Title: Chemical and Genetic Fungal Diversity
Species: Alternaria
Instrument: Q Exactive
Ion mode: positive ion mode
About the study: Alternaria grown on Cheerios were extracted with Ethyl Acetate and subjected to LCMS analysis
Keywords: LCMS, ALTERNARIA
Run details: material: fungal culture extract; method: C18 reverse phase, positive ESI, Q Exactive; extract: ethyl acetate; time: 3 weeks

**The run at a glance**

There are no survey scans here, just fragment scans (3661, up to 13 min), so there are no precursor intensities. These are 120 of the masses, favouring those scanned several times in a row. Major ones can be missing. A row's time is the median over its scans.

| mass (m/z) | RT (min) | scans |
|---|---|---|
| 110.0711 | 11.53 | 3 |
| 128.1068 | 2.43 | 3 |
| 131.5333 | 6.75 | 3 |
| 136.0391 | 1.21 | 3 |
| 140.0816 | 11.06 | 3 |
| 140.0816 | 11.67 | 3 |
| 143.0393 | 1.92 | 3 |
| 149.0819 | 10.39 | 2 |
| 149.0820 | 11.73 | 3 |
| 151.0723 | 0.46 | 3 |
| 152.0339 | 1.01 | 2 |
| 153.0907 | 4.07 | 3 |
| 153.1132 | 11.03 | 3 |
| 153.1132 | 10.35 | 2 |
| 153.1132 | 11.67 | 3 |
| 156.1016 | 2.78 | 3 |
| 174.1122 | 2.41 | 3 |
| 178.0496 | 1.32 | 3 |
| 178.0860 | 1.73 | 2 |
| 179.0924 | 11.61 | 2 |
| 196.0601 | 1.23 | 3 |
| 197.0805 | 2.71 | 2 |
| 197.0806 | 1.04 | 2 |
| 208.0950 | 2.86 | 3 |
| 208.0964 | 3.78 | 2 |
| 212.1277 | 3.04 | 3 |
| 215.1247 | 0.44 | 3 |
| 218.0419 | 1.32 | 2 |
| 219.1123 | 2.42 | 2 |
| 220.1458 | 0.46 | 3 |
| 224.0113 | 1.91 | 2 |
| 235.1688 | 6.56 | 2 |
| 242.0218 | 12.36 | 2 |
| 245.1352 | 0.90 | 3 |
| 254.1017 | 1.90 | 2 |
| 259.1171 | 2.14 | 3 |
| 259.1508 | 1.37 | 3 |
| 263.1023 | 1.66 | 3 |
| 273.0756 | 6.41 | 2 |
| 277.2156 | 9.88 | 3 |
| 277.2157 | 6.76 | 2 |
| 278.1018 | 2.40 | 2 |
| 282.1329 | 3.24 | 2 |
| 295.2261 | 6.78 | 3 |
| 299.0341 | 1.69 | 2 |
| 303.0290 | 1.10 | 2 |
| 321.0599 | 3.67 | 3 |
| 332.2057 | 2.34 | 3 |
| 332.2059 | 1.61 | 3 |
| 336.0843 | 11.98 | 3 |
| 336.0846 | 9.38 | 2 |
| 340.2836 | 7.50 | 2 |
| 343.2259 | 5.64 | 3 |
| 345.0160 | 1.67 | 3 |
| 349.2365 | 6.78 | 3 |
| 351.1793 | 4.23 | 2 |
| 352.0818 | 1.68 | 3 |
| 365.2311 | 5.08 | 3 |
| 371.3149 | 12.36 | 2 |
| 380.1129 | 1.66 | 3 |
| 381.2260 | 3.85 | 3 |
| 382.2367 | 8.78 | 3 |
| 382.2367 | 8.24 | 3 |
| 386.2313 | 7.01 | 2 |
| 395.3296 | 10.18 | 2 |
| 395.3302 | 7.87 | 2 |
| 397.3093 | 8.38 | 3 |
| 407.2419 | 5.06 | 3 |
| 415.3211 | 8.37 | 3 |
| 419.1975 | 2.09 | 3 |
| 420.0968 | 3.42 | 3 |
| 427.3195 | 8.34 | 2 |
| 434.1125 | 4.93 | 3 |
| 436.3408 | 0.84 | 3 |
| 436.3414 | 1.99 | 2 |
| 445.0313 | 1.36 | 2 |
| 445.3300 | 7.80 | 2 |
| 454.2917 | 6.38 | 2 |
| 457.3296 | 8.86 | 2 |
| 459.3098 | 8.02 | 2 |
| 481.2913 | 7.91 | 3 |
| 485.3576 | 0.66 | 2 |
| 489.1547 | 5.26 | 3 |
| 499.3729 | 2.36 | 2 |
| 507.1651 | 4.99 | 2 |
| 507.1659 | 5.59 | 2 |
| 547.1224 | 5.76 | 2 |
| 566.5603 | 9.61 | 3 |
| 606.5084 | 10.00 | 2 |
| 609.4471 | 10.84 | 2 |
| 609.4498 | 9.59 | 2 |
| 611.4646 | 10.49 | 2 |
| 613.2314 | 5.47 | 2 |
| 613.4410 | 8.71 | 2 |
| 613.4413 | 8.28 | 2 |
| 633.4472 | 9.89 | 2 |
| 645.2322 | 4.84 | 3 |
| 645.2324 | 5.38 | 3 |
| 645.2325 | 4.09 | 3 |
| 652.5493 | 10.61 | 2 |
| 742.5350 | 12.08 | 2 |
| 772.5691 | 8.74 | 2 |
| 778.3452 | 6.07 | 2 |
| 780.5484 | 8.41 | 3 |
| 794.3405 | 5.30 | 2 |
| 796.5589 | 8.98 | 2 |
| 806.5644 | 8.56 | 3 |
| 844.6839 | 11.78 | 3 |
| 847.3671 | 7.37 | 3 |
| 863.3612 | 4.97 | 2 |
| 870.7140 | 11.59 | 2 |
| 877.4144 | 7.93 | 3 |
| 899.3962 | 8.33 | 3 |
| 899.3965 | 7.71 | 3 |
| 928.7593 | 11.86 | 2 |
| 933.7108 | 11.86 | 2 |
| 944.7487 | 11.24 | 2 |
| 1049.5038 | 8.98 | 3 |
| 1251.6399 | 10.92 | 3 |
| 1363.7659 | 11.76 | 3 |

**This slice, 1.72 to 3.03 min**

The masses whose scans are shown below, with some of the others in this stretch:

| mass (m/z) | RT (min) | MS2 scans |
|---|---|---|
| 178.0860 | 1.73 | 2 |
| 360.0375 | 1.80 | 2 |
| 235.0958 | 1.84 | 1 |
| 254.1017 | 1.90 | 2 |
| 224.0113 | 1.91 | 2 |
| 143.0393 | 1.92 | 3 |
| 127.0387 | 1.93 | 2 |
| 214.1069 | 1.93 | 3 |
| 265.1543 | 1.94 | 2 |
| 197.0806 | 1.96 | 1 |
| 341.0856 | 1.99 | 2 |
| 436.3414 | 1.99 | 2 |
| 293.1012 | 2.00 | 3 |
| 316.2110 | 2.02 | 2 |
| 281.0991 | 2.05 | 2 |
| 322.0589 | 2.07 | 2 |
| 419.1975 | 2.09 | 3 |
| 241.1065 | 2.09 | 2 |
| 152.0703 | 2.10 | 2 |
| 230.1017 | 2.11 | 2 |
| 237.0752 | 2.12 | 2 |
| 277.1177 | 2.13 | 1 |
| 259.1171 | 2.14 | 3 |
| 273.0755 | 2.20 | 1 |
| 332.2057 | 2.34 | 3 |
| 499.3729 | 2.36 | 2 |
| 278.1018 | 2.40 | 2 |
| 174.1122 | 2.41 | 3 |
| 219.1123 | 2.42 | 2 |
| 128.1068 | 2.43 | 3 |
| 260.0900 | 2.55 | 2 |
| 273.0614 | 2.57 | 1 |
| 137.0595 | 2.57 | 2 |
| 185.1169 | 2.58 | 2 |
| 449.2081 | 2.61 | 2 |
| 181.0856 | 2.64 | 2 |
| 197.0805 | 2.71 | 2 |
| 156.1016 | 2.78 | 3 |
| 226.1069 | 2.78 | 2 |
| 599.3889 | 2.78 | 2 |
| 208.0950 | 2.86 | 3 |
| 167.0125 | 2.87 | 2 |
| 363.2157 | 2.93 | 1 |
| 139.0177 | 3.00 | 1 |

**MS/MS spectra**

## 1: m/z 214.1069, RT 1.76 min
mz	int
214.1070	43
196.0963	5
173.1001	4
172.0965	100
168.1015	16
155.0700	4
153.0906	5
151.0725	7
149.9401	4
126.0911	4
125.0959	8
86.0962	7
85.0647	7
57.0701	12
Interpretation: C10H16NO4+; most likely C10H15NO4 as [M+H]+. No structure assigned.
Assigned peaks: m/z 214.1070 C10H16NO4+ precursor | m/z 196.0963 C10H14NO3+ (H2O lost) | m/z 172.0965 C8H14NO3+ (C2H2O lost) | m/z 168.1015 C9H14NO2+ (CH2O2 lost) | m/z 155.0700 C8H11O3+ (C2H5NO lost) | m/z 153.0906 C9H13O2+ (CH3NO2 lost) | m/z 126.0911 C7H12NO+ (C3H4O3 lost) | m/z 125.0959 C8H13O+ (C2H3NO3 lost) | m/z 86.0962 C5H12N+ (C5H4O4 lost) | m/z 85.0647 C5H9O+ (C5H7NO3 lost) | m/z 57.0701 C4H9+ (C6H7NO4 lost)

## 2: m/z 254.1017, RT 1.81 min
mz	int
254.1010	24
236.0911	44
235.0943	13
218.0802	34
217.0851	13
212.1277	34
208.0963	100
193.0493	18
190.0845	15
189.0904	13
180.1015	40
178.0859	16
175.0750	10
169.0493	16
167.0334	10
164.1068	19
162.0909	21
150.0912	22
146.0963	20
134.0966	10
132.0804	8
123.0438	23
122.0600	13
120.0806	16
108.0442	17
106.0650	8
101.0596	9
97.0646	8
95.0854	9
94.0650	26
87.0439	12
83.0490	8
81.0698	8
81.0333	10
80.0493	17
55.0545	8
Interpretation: Composition C12H16NO5+; not identified further.
Assigned peaks: m/z 254.1010 C12H16NO5+ precursor | m/z 236.0911 C12H14NO4+ (H2O lost) | m/z 218.0802 C12H12NO3+ (2 H2O lost) | m/z 208.0963 C11H14NO3+ (CH2O2 lost) | m/z 193.0493 C10H9O4+ (C2H7NO lost) | m/z 180.1015 C10H14NO2+ (C2H2O3 lost) | m/z 178.0859 C10H12NO2+ (C2H4O3 lost) | m/z 175.0750 C11H11O2+ (CH5NO3 lost) | m/z 169.0493 C8H9O4+ (C4H7NO lost) | m/z 167.0334 C8H7O4+ (C4H9NO lost) | m/z 164.1068 C10H14NO+ (C2H2O4 lost) | m/z 162.0909 C10H12NO+ (C2H4O4 lost) | m/z 150.0912 C9H12NO+ (C3H4O4 lost) | m/z 146.0963 C10H12N+ (C2H4O5 lost) | m/z 134.0966 C9H12N+ (C3H4O5 lost) | m/z 132.0804 C9H10N+ (C3H6O5 lost) | m/z 123.0438 C7H7O2+ (C5H9NO3 lost) | m/z 122.0600 C7H8NO+ (C5H8O4 lost) | m/z 120.0806 C8H10N+ (C4H6O5 lost) | m/z 108.0442 C6H6NO+ (C6H10O4 lost) | m/z 106.0650 C7H8N+ (C5H8O5 lost) | m/z 101.0596 C5H9O2+ (C7H7NO3 lost) | m/z 97.0646 C6H9O+ (C6H7NO4 lost) | m/z 95.0854 C7H11+ (C5H5NO5 lost) | m/z 94.0650 C6H8N+ (C6H8O5 lost) | m/z 87.0439 C4H7O2+ (C8H9NO3 lost) | m/z 83.0490 C5H7O+ (C7H9NO4 lost) | m/z 81.0698 C6H9+ (C6H7NO5 lost) | m/z 81.0333 C5H5O+ (C7H11NO4 lost) | m/z 80.0493 C5H6N+ (C7H10O5 lost) | m/z 55.0545 C4H7+ (C8H9NO5 lost)

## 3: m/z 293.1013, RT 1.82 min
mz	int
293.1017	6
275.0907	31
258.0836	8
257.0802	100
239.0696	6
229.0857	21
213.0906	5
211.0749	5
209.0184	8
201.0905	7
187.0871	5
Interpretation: Tentative: Altenuene (C15H16O6, [M+H]+), COc1cc(O)c2c(c1)C1=CC(O)C(O)CC1(C)OC2=O, or a close isomer.
Assigned peaks: m/z 293.1017 C15H17O6+ precursor | m/z 275.0907 C15H15O5+ (H2O lost) | m/z 257.0802 C15H13O4+ (2 H2O lost) | m/z 239.0696 C15H11O3+ (3 H2O lost) | m/z 229.0857 C14H13O3+ (CH2O2 + H2O lost) | m/z 213.0906 C14H13O2+ (CH4O4 lost) | m/z 211.0749 C14H11O2+ | m/z 201.0905 C13H13O2+ (C2H4O4 lost)

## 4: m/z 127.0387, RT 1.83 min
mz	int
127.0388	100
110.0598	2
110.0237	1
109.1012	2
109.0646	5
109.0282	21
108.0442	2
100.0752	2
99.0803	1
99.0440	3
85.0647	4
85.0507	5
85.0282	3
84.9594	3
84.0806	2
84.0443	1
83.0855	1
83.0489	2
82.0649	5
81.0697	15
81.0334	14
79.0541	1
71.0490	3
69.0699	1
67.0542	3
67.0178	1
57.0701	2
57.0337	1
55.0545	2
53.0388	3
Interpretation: Composition C6H7O3+; not identified further.
Assigned peaks: m/z 127.0388 C6H7O3+ precursor | m/z 109.0282 C6H5O2+ (H2O lost) | m/z 99.0440 C5H7O2+ (CO lost) | m/z 85.0282 C4H5O2+ (C2H2O lost) | m/z 83.0489 C5H7O+ (CO2 lost) | m/z 81.0334 C5H5O+ (CH2O2 lost) | m/z 71.0490 C4H7O+ (C2O2 lost) | m/z 67.0178 C4H3O+ (C2H4O2 lost) | m/z 57.0337 C3H5O+ (C3H2O2 lost) | m/z 55.0545 C4H7+ (C2O3 lost) | m/z 53.0388 C4H5+ (C2H2O3 lost)

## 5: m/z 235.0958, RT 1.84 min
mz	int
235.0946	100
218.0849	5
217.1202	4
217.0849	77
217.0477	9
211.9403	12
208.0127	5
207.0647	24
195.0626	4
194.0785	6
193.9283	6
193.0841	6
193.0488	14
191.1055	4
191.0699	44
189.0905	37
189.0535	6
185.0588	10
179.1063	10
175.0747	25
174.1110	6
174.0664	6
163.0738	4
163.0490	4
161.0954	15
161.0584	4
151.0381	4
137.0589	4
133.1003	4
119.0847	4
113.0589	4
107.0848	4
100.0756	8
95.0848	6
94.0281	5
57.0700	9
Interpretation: C13H15O4+; most likely C13H14O4 as [M+H]+. No structure assigned.
Assigned peaks: m/z 235.0946 C13H15O4+ precursor | m/z 217.0849 C13H13O3+ (H2O lost) | m/z 207.0647 C11H11O4+ (C2H4 lost) | m/z 193.0488 C10H9O4+ (C3H6 lost) | m/z 191.1055 C12H15O2+ (CO2 lost) | m/z 191.0699 C11H11O3+ (C2H4O lost) | m/z 189.0905 C12H13O2+ (CH2O2 lost) | m/z 189.0535 C11H9O3+ (C2H6O lost) | m/z 185.0588 C12H9O2+ | m/z 179.1063 C11H15O2+ (C2O2 lost) | m/z 175.0747 C11H11O2+ (C2H4O2 lost) | m/z 161.0954 C11H13O+ (C2H2O3 lost) | m/z 151.0381 C8H7O3+ (C5H8O lost) | m/z 137.0589 C8H9O2+ (C5H6O2 lost) | m/z 133.1003 C10H13+ (C3H2O4 lost) | m/z 119.0847 C9H11+ (C4H4O4 lost) | m/z 113.0589 C6H9O2+ (C7H6O2 lost) | m/z 107.0848 C8H11+ (C5H4O4 lost) | m/z 95.0848 C7H11+ (C6H4O4 lost) | m/z 57.0700 C4H9+ (C9H6O4 lost)

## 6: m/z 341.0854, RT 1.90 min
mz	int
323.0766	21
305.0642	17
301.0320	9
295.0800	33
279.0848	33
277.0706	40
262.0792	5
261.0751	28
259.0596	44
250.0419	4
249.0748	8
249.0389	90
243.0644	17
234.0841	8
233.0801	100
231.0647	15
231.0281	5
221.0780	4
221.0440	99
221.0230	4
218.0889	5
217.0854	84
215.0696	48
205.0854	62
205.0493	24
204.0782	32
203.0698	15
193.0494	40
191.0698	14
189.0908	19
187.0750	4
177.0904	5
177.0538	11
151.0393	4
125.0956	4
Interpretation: C15H17O9+; most likely C15H16O9 as [M+H]+. No structure assigned.
Assigned peaks: m/z 323.0766 C15H15O8+ (H2O lost) | m/z 305.0642 C15H13O7+ (2 H2O lost) | m/z 295.0800 C14H15O7+ (CH2O2 lost) | m/z 279.0848 C14H15O6+ (CH2O3 lost) | m/z 277.0706 C14H13O6+ (CH2O2 + H2O lost) | m/z 261.0751 C14H13O5+ (CH4O4 lost) | m/z 259.0596 C14H11O5+ | m/z 249.0748 C13H13O5+ (C2H4O4 lost) | m/z 249.0389 C12H9O6+ (C3H8O3 lost) | m/z 243.0644 C14H11O4+ | m/z 233.0801 C13H13O4+ (C2H4O5 lost) | m/z 231.0647 C13H11O4+ (C2H6O5 lost) | m/z 231.0281 C12H7O5+ | m/z 221.0440 C11H9O5+ (C4H8O4 lost) | m/z 217.0854 C13H13O3+ (C2H4O6 lost) | m/z 215.0696 C13H11O3+ (C2H6O6 lost) | m/z 205.0854 C12H13O3+ (C3H4O6 lost) | m/z 205.0493 C11H9O4+ (C4H8O5 lost) | m/z 204.0782 C12H12O3+• | m/z 203.0698 C12H11O3+ (C3H6O6 lost) | m/z 193.0494 C10H9O4+ (C5H8O5 lost) | m/z 191.0698 C11H11O3+ (C4H6O6 lost) | m/z 189.0908 C12H13O2+ (C3H4O7 lost) | m/z 187.0750 C12H11O2+ (C3H6O7 lost) | m/z 177.0904 C11H13O2+ (C4H4O7 lost) | m/z 177.0538 C10H9O3+ (C5H8O6 lost) | m/z 151.0393 C8H7O3+ (C7H10O6 lost) | m/z 125.0956 C8H13O+

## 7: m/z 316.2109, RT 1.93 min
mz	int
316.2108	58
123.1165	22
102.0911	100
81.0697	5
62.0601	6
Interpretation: C16H30NO5+; most likely C16H29NO5 as [M+H]+. No structure assigned.
Assigned peaks: m/z 316.2108 C16H30NO5+ precursor | m/z 123.1165 C9H15+ (C7H15NO5 lost) | m/z 102.0911 C5H12NO+ | m/z 81.0697 C6H9+ | m/z 62.0601 C2H8NO+
Possible structures for C16H29NO5 [M+H]+ (probability): COC(=O)CCC(=O)OCCN1C(C)(C)CC(O)CC1(C)C 0.11 | CC1(C)CC(OC(=O)CCCC(=O)O)CC(C)(C)N1CCO (in silico) 0.03 | COC(=O)CCC(=O)OC1CC(C)(C)N(CCO)C(C)(C)C1 (in silico) 0.03 | something else 0.83

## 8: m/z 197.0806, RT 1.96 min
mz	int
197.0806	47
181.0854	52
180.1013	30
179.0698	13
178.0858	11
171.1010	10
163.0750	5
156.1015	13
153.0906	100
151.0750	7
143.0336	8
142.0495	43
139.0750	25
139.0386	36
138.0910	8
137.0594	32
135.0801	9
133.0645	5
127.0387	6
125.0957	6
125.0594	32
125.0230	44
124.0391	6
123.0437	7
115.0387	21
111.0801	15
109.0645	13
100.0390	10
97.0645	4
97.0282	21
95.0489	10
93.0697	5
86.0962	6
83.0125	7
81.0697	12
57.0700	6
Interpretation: Composition C10H13O4+; not identified further.
Assigned peaks: m/z 197.0806 C10H13O4+ precursor | m/z 179.0698 C10H11O3+ (H2O lost) | m/z 153.0906 C9H13O2+ (CO2 lost) | m/z 151.0750 C9H11O2+ (CH2O2 lost) | m/z 143.0336 C6H7O4+ (C4H6 lost) | m/z 139.0750 C8H11O2+ (C2H2O2 lost) | m/z 139.0386 C7H7O3+ (C3H6O lost) | m/z 137.0594 C8H9O2+ (C2H4O2 lost) | m/z 135.0801 C9H11O+ (CH2O3 lost) | m/z 133.0645 C9H9O+ (CH2O2 + H2O lost) | m/z 127.0387 C6H7O3+ (C4H6O lost) | m/z 125.0957 C8H13O+ (C2O3 lost) | m/z 125.0594 C7H9O2+ (C3H4O2 lost) | m/z 125.0230 C6H5O3+ (C4H8O lost) | m/z 123.0437 C7H7O2+ (C3H6O2 lost) | m/z 115.0387 C5H7O3+ (C5H6O lost) | m/z 111.0801 C7H11O+ (C3H2O3 lost) | m/z 109.0645 C7H9O+ (C3H4O3 lost) | m/z 97.0645 C6H9O+ (C4H4O3 lost) | m/z 97.0282 C5H5O2+ (C5H8O2 lost) | m/z 95.0489 C6H7O+ (C4H6O3 lost) | m/z 93.0697 C7H9+ (C3H4O4 lost) | m/z 83.0125 C4H3O2+ (C6H10O2 lost) | m/z 81.0697 C6H9+ (C4H4O4 lost) | m/z 57.0700 C4H9+ (C6H4O4 lost)

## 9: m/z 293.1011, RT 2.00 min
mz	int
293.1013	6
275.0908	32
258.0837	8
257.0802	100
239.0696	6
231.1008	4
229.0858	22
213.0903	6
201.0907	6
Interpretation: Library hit: Altenuene; C15H16O6; [M+H]+; COc1cc(O)c2c(c1)C1=CC(O)C(O)CC1(C)OC2=O.
Assigned peaks: m/z 293.1013 C15H17O6+ precursor | m/z 275.0908 C15H15O5+ (H2O lost) | m/z 257.0802 C15H13O4+ (2 H2O lost) | m/z 239.0696 C15H11O3+ (3 H2O lost) | m/z 231.1008 C14H15O3+ (CH2O3 lost) | m/z 229.0858 C14H13O3+ (CH2O2 + H2O lost) | m/z 213.0903 C14H13O2+ (CH4O4 lost) | m/z 201.0907 C13H13O2+ (C2H4O4 lost)

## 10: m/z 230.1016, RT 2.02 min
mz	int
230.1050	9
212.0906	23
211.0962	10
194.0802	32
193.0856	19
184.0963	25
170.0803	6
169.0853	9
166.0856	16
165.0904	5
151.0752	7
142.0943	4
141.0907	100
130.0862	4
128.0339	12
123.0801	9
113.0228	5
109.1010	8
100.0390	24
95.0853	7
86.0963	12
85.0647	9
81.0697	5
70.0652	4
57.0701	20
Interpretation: C10H16NO5+; most likely C10H15NO5 as [M+H]+. No structure assigned.
Assigned peaks: m/z 212.0906 C10H14NO4+ (H2O lost) | m/z 194.0802 C10H12NO3+ (2 H2O lost) | m/z 184.0963 C9H14NO3+ (CH2O2 lost) | m/z 170.0803 C8H12NO3+ (C2H4O2 lost) | m/z 169.0853 C9H13O3+ (CH3NO2 lost) | m/z 166.0856 C9H12NO2+ (CH2O2 + H2O lost) | m/z 151.0752 C9H11O2+ (CH5NO3 lost) | m/z 141.0907 C8H13O2+ (C2H3NO3 lost) | m/z 130.0862 C6H12NO2+ (C4H4O3 lost) | m/z 128.0339 C5H6NO3+ (C5H10O2 lost) | m/z 123.0801 C8H11O+ (C2H5NO4 lost) | m/z 113.0228 C5H5O3+ (C5H11NO2 lost) | m/z 109.1010 C8H13+ (C2H3NO5 lost) | m/z 100.0390 C4H6NO2+ (C6H10O3 lost) | m/z 95.0853 C7H11+ (C3H5NO5 lost) | m/z 86.0963 C5H12N+ (C5H4O5 lost) | m/z 85.0647 C5H9O+ (C5H7NO4 lost) | m/z 81.0697 C6H9+ (C4H7NO5 lost) | m/z 70.0652 C4H8N+ (C6H8O5 lost) | m/z 57.0701 C4H9+ (C6H7NO5 lost)

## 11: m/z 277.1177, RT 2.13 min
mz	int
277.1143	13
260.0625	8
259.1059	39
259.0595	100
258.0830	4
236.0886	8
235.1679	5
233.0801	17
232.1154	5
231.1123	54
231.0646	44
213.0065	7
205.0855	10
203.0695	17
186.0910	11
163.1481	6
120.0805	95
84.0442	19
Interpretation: Composition C14H17N2O4+; not identified further.
Assigned peaks: m/z 233.0801 C13H13O4+ (CH4N2 lost) | m/z 231.1123 C13H15N2O2+ (CH2O2 lost) | m/z 231.0646 C13H11O4+ (CH6N2 lost) | m/z 205.0855 C12H13O3+ (C2H4N2O lost) | m/z 203.0695 C12H11O3+ (C2H6N2O lost) | m/z 186.0910 C12H12NO+ (C2H5NO3 lost) | m/z 120.0805 C8H10N+ (C6H7NO4 lost) | m/z 84.0442 C4H6NO+ (C10H11NO3 lost)

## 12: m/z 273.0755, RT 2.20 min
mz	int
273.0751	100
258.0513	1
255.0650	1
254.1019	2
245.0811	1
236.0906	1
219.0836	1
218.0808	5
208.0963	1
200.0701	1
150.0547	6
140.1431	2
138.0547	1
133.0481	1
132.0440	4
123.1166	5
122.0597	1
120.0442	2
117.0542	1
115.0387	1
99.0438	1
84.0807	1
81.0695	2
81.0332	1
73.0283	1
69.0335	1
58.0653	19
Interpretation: Best ion formula, uncertain: C15H13O5+. This scan alone may not settle the call.

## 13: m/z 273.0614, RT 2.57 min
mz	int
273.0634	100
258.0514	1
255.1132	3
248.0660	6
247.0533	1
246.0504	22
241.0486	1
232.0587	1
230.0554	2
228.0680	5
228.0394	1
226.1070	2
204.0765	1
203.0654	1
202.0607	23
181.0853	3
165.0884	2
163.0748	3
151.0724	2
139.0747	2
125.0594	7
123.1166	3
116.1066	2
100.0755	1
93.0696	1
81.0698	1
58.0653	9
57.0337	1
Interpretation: Neutral losses: HCN to 246.0504. Low-mass fragments fit 125.0594 C7H9O2+, 100.0755 C5H10NO+, 93.0696 C7H9+, 81.0698 C6H9+, 58.0653 C3H8N+. Ranked ion formulas (unconfirmed): C12H9N4O4+ 0.09. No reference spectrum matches.

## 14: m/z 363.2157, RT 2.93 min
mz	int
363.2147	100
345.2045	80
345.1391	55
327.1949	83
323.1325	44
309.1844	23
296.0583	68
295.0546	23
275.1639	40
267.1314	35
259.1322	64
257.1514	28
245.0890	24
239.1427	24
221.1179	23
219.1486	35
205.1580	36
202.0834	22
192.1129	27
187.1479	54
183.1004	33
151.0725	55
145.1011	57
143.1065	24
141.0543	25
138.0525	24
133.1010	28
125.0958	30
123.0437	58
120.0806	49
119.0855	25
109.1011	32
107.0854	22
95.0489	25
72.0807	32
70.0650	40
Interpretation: Neutral losses: H2O to 345.2045, 2 H2O to 327.1949, 3 H2O to 309.1844. Low-mass fragments fit 145.1011 C11H13+, 143.1065 C8H15O2+, 141.0543 C7H9O3+, 133.1010 C10H13+, 125.0958 C8H13O+, 123.0437 C7H7O2+, 120.0806 C8H10N+, 119.0855 C9H11+, 109.1011 C8H13+, 107.0854 C8H11+, 95.0489 C6H7O+, 72.0807 C4H10N+, 70.0650 C4H8N+. Often a marker: 120.0806 (phenylalanine immonium), 70.0650 (proline immonium); isomers are possible. No confident formula. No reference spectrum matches.

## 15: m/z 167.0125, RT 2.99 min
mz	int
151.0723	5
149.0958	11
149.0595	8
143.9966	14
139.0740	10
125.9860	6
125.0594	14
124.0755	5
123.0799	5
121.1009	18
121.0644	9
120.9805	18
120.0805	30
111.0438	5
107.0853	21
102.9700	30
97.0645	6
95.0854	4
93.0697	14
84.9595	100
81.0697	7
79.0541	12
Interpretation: Likely calcium adduct ion: CaC5H7N2O2+.

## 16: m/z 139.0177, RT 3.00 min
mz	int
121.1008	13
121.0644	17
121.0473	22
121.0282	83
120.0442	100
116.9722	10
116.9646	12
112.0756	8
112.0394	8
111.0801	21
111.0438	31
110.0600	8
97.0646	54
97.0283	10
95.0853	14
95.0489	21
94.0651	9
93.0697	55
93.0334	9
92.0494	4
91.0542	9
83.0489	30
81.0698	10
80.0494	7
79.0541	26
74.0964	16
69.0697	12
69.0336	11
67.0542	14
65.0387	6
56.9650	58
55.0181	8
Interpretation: Low-mass fragments fit 65.0387 C5H5+. No confident formula. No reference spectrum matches.

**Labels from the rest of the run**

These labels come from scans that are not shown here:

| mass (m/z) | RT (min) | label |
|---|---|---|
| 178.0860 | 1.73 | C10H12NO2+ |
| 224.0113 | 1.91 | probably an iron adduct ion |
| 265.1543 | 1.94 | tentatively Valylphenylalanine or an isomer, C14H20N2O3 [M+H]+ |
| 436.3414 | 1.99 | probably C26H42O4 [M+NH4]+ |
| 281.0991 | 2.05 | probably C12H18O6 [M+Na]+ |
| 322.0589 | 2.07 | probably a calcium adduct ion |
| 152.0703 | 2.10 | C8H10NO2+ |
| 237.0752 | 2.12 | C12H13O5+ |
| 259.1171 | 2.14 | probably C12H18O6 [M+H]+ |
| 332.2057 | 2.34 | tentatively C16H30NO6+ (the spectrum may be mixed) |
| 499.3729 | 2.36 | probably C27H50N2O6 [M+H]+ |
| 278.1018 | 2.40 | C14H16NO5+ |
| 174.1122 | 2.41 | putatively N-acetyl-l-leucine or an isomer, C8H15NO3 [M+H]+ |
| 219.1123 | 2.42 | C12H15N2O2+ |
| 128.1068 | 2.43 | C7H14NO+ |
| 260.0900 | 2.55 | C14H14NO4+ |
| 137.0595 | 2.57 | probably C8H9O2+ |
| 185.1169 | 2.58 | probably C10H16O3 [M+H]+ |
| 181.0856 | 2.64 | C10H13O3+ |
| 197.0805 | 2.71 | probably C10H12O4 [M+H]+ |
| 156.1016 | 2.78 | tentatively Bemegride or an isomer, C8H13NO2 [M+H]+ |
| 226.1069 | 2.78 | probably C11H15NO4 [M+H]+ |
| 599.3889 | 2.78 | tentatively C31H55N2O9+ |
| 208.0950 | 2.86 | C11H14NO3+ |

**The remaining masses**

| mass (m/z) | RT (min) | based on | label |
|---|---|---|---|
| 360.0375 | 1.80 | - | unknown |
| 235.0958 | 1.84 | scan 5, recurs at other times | probably C13H14O4 [M+H]+ (perhaps background, or a peak's tail) |
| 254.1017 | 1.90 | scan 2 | C12H16NO5+ |
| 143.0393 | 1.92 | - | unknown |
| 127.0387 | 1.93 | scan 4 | C6H7O3+ |
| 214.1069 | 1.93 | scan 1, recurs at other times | probably C10H15NO4 [M+H]+ (perhaps background, or a peak's tail) |
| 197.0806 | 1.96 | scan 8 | C10H13O4+ |
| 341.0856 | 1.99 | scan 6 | probably C15H16O9 [M+H]+ |
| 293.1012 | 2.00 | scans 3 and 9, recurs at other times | putatively Altenuene, C15H16O6 [M+H]+ (perhaps background, or a peak's tail) |
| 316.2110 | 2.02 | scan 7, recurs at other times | probably C16H29NO5 [M+H]+ (perhaps background, or a peak's tail) |
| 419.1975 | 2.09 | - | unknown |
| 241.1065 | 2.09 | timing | probably [M+H-H2O]+ of the molecule that gives 259.1171 (C12H18O6) |
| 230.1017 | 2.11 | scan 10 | probably C10H15NO5 [M+H]+ |
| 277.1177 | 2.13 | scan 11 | C14H17N2O4+ |
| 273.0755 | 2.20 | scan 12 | tentatively C15H13O5+ |
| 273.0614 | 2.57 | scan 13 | unknown |
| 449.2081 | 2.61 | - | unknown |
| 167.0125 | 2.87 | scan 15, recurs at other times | probably a calcium adduct ion (perhaps background, or a peak's tail) |
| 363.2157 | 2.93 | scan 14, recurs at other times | unknown (perhaps background, or a peak's tail) |
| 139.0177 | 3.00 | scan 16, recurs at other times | unknown (perhaps background, or a peak's tail) |

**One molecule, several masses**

- At 2.14 min, 2 masses probably come from one molecule, C12H18O6: 259.1171 [M+H]+ and 241.1065 [M+H-H2O]+.